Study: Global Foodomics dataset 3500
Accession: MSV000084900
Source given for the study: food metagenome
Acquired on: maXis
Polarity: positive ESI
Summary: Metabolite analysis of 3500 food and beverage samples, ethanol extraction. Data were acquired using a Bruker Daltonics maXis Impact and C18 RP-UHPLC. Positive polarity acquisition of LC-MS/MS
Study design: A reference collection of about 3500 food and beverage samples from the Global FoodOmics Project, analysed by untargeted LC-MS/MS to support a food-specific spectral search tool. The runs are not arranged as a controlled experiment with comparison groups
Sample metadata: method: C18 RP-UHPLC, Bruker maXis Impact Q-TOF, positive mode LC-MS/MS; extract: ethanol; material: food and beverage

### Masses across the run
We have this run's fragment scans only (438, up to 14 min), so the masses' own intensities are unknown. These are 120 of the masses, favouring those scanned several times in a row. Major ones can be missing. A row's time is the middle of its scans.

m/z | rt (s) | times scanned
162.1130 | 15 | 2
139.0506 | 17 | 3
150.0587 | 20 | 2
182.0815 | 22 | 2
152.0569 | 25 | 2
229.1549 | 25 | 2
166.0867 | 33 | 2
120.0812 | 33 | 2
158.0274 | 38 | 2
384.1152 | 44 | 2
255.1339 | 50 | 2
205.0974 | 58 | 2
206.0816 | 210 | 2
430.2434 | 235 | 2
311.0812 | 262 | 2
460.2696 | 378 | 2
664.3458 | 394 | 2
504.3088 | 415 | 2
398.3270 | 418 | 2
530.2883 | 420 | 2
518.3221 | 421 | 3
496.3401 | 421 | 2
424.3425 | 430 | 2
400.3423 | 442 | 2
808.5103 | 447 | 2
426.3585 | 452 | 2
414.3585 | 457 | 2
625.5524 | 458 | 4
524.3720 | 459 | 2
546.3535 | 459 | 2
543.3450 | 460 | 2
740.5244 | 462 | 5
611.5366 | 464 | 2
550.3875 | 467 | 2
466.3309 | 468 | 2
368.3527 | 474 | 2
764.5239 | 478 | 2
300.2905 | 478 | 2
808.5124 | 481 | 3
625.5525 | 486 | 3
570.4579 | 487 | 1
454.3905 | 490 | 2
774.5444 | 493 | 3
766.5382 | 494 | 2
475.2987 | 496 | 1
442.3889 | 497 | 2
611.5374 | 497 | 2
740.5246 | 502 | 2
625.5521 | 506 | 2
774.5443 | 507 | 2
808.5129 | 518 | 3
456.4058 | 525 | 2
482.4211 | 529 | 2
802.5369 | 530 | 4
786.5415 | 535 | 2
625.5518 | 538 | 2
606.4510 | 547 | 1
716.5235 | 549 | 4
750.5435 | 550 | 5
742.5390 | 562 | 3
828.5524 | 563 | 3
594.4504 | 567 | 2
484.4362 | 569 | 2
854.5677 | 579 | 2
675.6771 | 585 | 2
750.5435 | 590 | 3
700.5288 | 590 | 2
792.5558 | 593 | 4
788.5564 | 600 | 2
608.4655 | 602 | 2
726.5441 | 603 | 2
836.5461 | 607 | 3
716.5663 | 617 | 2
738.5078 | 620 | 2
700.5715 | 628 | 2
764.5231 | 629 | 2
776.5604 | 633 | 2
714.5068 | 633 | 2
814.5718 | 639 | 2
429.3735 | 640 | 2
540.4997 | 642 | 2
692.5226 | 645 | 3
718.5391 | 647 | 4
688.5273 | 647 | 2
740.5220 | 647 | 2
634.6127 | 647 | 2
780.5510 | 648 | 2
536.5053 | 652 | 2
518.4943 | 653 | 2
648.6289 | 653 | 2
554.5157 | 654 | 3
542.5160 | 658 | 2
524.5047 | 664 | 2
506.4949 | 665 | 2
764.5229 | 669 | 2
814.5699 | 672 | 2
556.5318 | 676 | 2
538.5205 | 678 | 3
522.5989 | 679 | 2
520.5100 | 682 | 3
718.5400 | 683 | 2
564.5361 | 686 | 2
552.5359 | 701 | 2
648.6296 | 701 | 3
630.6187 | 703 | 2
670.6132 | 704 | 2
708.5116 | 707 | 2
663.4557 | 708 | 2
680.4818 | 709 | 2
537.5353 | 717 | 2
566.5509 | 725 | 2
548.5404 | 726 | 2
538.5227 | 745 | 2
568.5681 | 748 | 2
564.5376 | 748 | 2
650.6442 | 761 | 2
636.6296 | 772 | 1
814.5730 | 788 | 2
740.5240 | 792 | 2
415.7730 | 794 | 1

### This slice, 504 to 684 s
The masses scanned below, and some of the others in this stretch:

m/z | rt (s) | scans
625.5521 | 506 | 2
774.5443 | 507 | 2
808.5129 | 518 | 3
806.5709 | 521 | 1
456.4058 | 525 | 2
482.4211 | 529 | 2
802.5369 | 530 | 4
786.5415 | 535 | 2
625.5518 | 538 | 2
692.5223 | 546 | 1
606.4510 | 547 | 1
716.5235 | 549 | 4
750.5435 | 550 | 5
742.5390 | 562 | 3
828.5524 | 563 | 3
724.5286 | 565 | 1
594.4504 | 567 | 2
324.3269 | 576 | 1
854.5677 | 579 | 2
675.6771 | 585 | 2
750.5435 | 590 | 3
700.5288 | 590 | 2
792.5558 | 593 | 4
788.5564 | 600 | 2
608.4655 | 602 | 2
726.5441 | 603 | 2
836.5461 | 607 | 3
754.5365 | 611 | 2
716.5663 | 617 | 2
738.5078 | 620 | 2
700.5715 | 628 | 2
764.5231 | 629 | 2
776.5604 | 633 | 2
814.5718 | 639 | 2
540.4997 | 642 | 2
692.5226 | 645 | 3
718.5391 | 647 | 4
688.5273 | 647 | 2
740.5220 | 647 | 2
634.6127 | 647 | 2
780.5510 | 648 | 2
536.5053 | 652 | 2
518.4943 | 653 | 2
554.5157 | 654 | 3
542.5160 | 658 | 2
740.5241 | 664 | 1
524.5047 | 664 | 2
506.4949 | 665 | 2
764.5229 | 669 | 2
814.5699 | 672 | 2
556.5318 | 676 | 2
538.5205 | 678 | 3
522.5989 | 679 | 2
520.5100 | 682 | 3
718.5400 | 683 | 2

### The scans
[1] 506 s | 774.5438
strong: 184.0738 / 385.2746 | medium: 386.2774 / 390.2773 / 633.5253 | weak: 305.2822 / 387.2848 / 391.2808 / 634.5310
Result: Composition C45H77NO7P+; not identified further. Confidence 1.00. Class: Glycerophospholipids.
Fragment ions:
- 390.2773 C20H41NO4P+
- 633.5253 C43H69O3+

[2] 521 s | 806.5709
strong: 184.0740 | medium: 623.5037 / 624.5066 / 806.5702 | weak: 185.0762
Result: Lipid: PC 38:6 (C46H80NO8P, [M+H]+).

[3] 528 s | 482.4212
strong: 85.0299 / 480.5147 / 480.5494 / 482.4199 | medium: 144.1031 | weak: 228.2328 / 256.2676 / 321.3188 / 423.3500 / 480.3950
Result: Fragments are those of a acylcarnitine. Mass fits CAR 22:1, C29H55NO4, as [M+H]+.
Fragment ions:
- 144.1031 C7H14NO2+
- 228.2328 C14H30NO+
- 423.3500 C26H47O4+ (C3H9N lost)
- 482.4199 C29H56NO4+ (precursor)

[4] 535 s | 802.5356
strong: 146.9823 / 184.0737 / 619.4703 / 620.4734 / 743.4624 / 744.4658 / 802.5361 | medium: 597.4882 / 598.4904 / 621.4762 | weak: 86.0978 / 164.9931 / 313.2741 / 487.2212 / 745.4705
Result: Ion C44H78NNaO8P+, likely [M+Na]+ of C44H78NO8P; structure open. Confidence 0.94. Class: Glycerophospholipids.
Fragment ions:
- 146.9823 C2H5NaO4P+
- 164.9931 C2H7NaO5P+
- 313.2741 C19H37O3+
- 743.4624 C41H69NaO8P+ (C3H9N lost)
- 802.5361 C44H78NNaO8P+ (precursor)

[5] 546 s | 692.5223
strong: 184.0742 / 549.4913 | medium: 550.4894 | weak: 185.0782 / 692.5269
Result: Level 3: PC 29:0 | C37H74NO8P | [M+H]+.
Fragment ions:
- 549.4913 C35H65O4+

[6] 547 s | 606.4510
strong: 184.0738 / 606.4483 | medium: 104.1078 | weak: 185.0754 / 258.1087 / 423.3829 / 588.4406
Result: LPC 24:1, C32H64NO7P, [M+H]+; lysophosphatidylcholine by its class-specific fragments.
Fragment ions:
- 104.1078 C5H14NO+
- 423.3829 C27H51O3+
- 588.4406 C32H63NO6P+ (H2O lost)
- 606.4483 C32H65NO7P+ (precursor)

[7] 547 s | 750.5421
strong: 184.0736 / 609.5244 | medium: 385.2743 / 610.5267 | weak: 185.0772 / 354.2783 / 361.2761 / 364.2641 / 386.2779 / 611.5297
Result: Composition C43H77NO7P+; not identified further. Confidence 0.97. Class: Glycerophospholipids.
Fragment ions:
- 354.2783 C17H41NO4P+
- 361.2761 C23H37O3+

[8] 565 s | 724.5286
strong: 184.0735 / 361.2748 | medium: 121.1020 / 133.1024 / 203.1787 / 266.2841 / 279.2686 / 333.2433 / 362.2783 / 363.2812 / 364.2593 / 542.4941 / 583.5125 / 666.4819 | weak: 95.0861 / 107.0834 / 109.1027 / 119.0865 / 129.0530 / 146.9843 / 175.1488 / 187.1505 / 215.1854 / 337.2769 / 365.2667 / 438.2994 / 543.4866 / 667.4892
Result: Composition C41H75NO7P+; not identified further. Confidence 0.99.
Fragment ions:
- 95.0861 C7H11+
- 119.0865 C9H11+
- 121.1020 C9H13+
- 133.1024 C10H13+
- 146.9843 C4H4O4P+
- 175.1488 C13H19+
- 266.2841 C18H36N+
- 279.2686 C19H35O+
- 333.2433 C21H33O3+
- 361.2748 C23H37O3+
- 438.2994 C21H45NO6P+
- 542.4941 C36H64NO2+
- 583.5125 C39H67O3+

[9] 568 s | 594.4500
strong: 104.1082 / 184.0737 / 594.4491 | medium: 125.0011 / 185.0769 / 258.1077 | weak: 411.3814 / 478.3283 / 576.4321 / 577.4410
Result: [M+H]+ of LPC 23:0, C31H64NO7P (rule-based lipid annotation).
Fragment ions:
- 104.1082 C5H14NO+
- 125.0011 C2H6O4P+
- 594.4491 C31H65NO7P+ (precursor)

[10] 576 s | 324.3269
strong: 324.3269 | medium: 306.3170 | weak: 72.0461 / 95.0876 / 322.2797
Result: Ion C21H42NO+, likely [M+H]+ of C21H41NO; structure open. Confidence 0.95.
Fragment ions:
- 306.3170 C21H40N+ (H2O lost)
- 324.3269 C21H42NO+ (precursor)
Candidates for C21H41NO [M+H]+, with the chance of each:
- 1-(octadeca-9,12-dienylamino)propan-2-ol, CCCCCC=CCC=CCCCCCCCCNCC(C)O 0.11
- other 0.89

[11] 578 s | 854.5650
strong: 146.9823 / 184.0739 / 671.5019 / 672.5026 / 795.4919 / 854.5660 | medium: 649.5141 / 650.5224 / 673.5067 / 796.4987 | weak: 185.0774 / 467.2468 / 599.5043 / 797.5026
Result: Composition C48H82NNaO8P+; not identified further. Confidence 0.97. Class: Glycerophospholipids.
Fragment ions:
- 146.9823 C2H5NaO4P+

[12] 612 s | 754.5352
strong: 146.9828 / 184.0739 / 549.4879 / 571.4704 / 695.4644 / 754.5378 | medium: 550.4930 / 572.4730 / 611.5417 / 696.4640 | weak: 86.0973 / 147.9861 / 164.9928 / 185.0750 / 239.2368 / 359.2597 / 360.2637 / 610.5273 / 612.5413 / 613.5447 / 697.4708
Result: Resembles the [M+Na]+ spectrum of PC 34:1 (m/z 782.5670); the precursor differs by -C2H4. Formula C40H78NO8P, [M+Na]+. The formula is firmer than the structure.
Fragment ions:
- 86.0973 C5H12N+
- 146.9828 C2H5NaO4P+
- 239.2368 C16H31O+
- 571.4704 C35H64NaO4+
- 695.4644 C37H69NaO8P+ (C3H9N lost)
- 754.5378 C40H78NNaO8P+ (precursor)

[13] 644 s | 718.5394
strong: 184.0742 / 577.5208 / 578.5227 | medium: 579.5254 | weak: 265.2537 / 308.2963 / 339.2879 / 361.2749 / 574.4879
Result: Composition C39H77NO8P+; not identified further. Confidence 1.00. Class: Glycerophospholipids.
Fragment ions:
- 265.2537 C18H33O+
- 308.2963 C20H38NO+
- 361.2749 C23H37O3+
- 577.5208 C37H69O4+

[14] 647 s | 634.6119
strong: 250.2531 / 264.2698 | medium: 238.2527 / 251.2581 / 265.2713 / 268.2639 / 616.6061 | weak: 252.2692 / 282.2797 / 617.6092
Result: Lipid: Cer 41:2;O2 (C41H79NO3, [M+H]+).
Fragment ions:
- 238.2527 C16H32N+
- 250.2531 C17H32N+
- 252.2692 C17H34N+
- 264.2698 C18H34N+
- 268.2639 C17H34NO+
- 282.2797 C18H36NO+
- 616.6061 C41H78NO2+ (H2O lost)

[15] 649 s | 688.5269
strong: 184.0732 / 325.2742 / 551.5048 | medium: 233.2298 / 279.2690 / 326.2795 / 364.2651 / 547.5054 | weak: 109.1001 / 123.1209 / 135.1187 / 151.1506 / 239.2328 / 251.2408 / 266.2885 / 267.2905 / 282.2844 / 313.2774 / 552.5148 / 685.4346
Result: Composition C38H75NO7P+; not identified further. Confidence 0.93. Class: Glycerophospholipids.
Fragment ions:
- 279.2690 C19H35O+
- 325.2742 C20H37O3+
- 364.2651 C25H34NO+
- 551.5048 C35H67O4+

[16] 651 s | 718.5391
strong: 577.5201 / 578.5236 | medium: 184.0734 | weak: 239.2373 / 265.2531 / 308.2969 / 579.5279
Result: Composition C39H77NO8P+; not identified further. Confidence 1.00.
Fragment ions:
- 239.2373 C16H31O+
- 265.2531 C18H33O+
- 308.2969 C20H38NO+
- 577.5201 C37H69O4+

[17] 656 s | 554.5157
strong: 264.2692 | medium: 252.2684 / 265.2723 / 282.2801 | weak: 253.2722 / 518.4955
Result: Ion C34H68NO4+, likely [M+H]+ of C34H67NO4; structure open. Confidence 1.00. Class: Sphingolipids.
Fragment ions:
- 252.2684 C17H34N+
- 264.2692 C18H34N+
- 282.2801 C18H36NO+
- 518.4955 C34H64NO2+ (2 H2O lost)

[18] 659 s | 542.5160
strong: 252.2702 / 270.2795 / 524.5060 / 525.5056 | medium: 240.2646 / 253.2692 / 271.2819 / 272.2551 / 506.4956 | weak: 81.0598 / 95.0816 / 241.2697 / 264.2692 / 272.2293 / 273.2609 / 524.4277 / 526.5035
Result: Ion C33H68NO4+, likely [M+H]+ of C33H67NO4; structure open. Confidence 0.98. Class: Sphingolipids.
Fragment ions:
- 252.2702 C17H34N+
- 264.2692 C18H34N+
- 270.2795 C17H36NO+
- 506.4956 C33H64NO2+ (2 H2O lost)
- 524.5060 C33H66NO3+ (H2O lost)

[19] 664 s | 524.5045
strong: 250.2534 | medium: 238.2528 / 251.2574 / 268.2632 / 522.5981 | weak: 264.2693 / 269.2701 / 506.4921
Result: Ion C33H66NO3+, likely [M+H]+ of C33H65NO3; structure open. Confidence 1.00. Class: Sphingolipids.
Fragment ions:
- 238.2528 C16H32N+
- 250.2534 C17H32N+
- 264.2693 C18H34N+
- 268.2632 C17H34NO+

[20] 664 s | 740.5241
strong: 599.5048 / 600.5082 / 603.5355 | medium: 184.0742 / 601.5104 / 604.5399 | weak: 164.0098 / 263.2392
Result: Composition C41H75NO8P+; not identified further. Confidence 1.00. Class: Glycerophospholipids.
Fragment ions:
- 599.5048 C39H67O4+
- 603.5355 C39H71O4+

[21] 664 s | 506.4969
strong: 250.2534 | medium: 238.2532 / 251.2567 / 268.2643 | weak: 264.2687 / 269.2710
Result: Elutes with scan 19, and together they fit one molecule, C33H65NO3, as [M+H]+ there and [M+H-H2O]+ here. The ion is then C33H64NO2+.
Fragment ions:
- 238.2532 C16H32N+
- 250.2534 C17H32N+
- 264.2687 C18H34N+
- 268.2643 C17H34NO+

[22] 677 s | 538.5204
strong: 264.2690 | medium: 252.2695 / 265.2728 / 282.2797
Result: Lipid: Cer 18:1;O2/16:0 (C34H67NO3, [M+H]+).
Fragment ions:
- 252.2695 C17H34N+
- 264.2690 C18H34N+
- 282.2797 C18H36NO+

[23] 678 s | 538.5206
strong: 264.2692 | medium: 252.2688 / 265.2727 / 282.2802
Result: ceramide; Cer 18:1;O2/16:0; C34H67NO3; [M+H]+.
Fragment ions:
- 252.2688 C17H34N+
- 264.2692 C18H34N+
- 282.2802 C18H36NO+

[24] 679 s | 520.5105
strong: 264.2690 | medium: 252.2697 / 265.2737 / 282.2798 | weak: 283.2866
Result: Appears at about the same time as scan 22, and the two masses fit one molecule, C34H67NO3, as [M+H]+ there and [M+H-H2O]+ here. The ion is then C34H66NO2+.
Fragment ions:
- 252.2697 C17H34N+
- 264.2690 C18H34N+
- 282.2798 C18H36NO+

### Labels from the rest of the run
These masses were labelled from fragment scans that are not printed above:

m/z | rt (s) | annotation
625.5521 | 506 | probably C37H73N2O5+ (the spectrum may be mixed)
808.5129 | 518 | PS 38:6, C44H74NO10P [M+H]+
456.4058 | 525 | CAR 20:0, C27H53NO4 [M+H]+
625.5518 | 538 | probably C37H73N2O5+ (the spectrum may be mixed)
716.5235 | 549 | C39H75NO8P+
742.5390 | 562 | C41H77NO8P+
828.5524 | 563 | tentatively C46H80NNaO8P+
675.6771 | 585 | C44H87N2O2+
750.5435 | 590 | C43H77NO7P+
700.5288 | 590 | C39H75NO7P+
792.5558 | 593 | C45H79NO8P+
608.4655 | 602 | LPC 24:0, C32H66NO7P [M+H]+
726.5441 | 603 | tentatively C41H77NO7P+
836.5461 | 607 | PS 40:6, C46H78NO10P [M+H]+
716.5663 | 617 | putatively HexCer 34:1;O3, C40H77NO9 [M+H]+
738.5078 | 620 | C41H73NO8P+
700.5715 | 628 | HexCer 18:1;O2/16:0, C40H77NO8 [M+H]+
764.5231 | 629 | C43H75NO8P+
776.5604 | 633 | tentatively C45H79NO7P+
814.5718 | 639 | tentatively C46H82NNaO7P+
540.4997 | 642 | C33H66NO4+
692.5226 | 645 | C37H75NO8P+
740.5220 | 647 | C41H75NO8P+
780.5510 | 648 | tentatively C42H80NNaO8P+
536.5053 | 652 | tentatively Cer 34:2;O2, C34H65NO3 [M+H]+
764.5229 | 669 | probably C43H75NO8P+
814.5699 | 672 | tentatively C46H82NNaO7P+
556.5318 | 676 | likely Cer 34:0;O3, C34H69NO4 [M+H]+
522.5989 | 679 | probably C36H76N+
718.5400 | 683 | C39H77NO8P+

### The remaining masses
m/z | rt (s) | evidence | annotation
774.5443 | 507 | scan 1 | C45H77NO7P+
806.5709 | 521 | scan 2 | PC 38:6, C46H80NO8P [M+H]+
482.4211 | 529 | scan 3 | CAR 22:1, C29H55NO4 [M+H]+
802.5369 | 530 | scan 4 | probably C44H78NO8P [M+Na]+
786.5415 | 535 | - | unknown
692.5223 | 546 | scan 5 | PC 29:0, C37H74NO8P [M+H]+
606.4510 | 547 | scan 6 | LPC 24:1, C32H64NO7P [M+H]+
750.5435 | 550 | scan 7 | C43H77NO7P+
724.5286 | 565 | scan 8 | C41H75NO7P+
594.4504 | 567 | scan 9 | LPC 23:0, C31H64NO7P [M+H]+
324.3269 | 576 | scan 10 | probably C21H41NO [M+H]+
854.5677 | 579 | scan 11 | C48H82NNaO8P+
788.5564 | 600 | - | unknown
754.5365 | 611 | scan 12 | probably C40H78NO8P [M+Na]+
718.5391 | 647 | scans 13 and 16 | C39H77NO8P+
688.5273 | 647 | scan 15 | C38H75NO7P+
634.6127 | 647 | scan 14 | Cer 41:2;O2, C41H79NO3 [M+H]+
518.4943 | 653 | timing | probably [M+H-H2O]+ of the molecule that gives 536.5053 (tentatively Cer 34:2;O2)
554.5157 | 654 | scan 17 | probably C34H67NO4 [M+H]+
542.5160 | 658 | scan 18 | probably C33H67NO4 [M+H]+
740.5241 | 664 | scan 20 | C41H75NO8P+
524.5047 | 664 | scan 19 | probably C33H65NO3 [M+H]+
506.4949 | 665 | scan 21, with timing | probably [M+H-H2O]+ of the molecule that gives 524.5047 (C33H65NO3)
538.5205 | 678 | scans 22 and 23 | Cer 18:1;O2/16:0, C34H67NO3 [M+H]+
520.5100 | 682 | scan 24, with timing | probably [M+H-H2O]+ of the molecule that gives 538.5205 (Cer 18:1;O2/16:0)

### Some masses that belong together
- At 652 s, 2 masses probably come from one molecule, tentatively Cer 34:2;O2 (C34H65NO3): 536.5053 [M+H]+ and 518.4943 [M+H-H2O]+.
- At 664 s, 2 masses probably come from one molecule, C33H65NO3: 524.5047 [M+H]+ and 506.4949 [M+H-H2O]+.
- At 678 s, 2 masses probably come from one molecule, Cer 18:1;O2/16:0 (C34H67NO3): 538.5205 [M+H]+ and 520.5100 [M+H-H2O]+.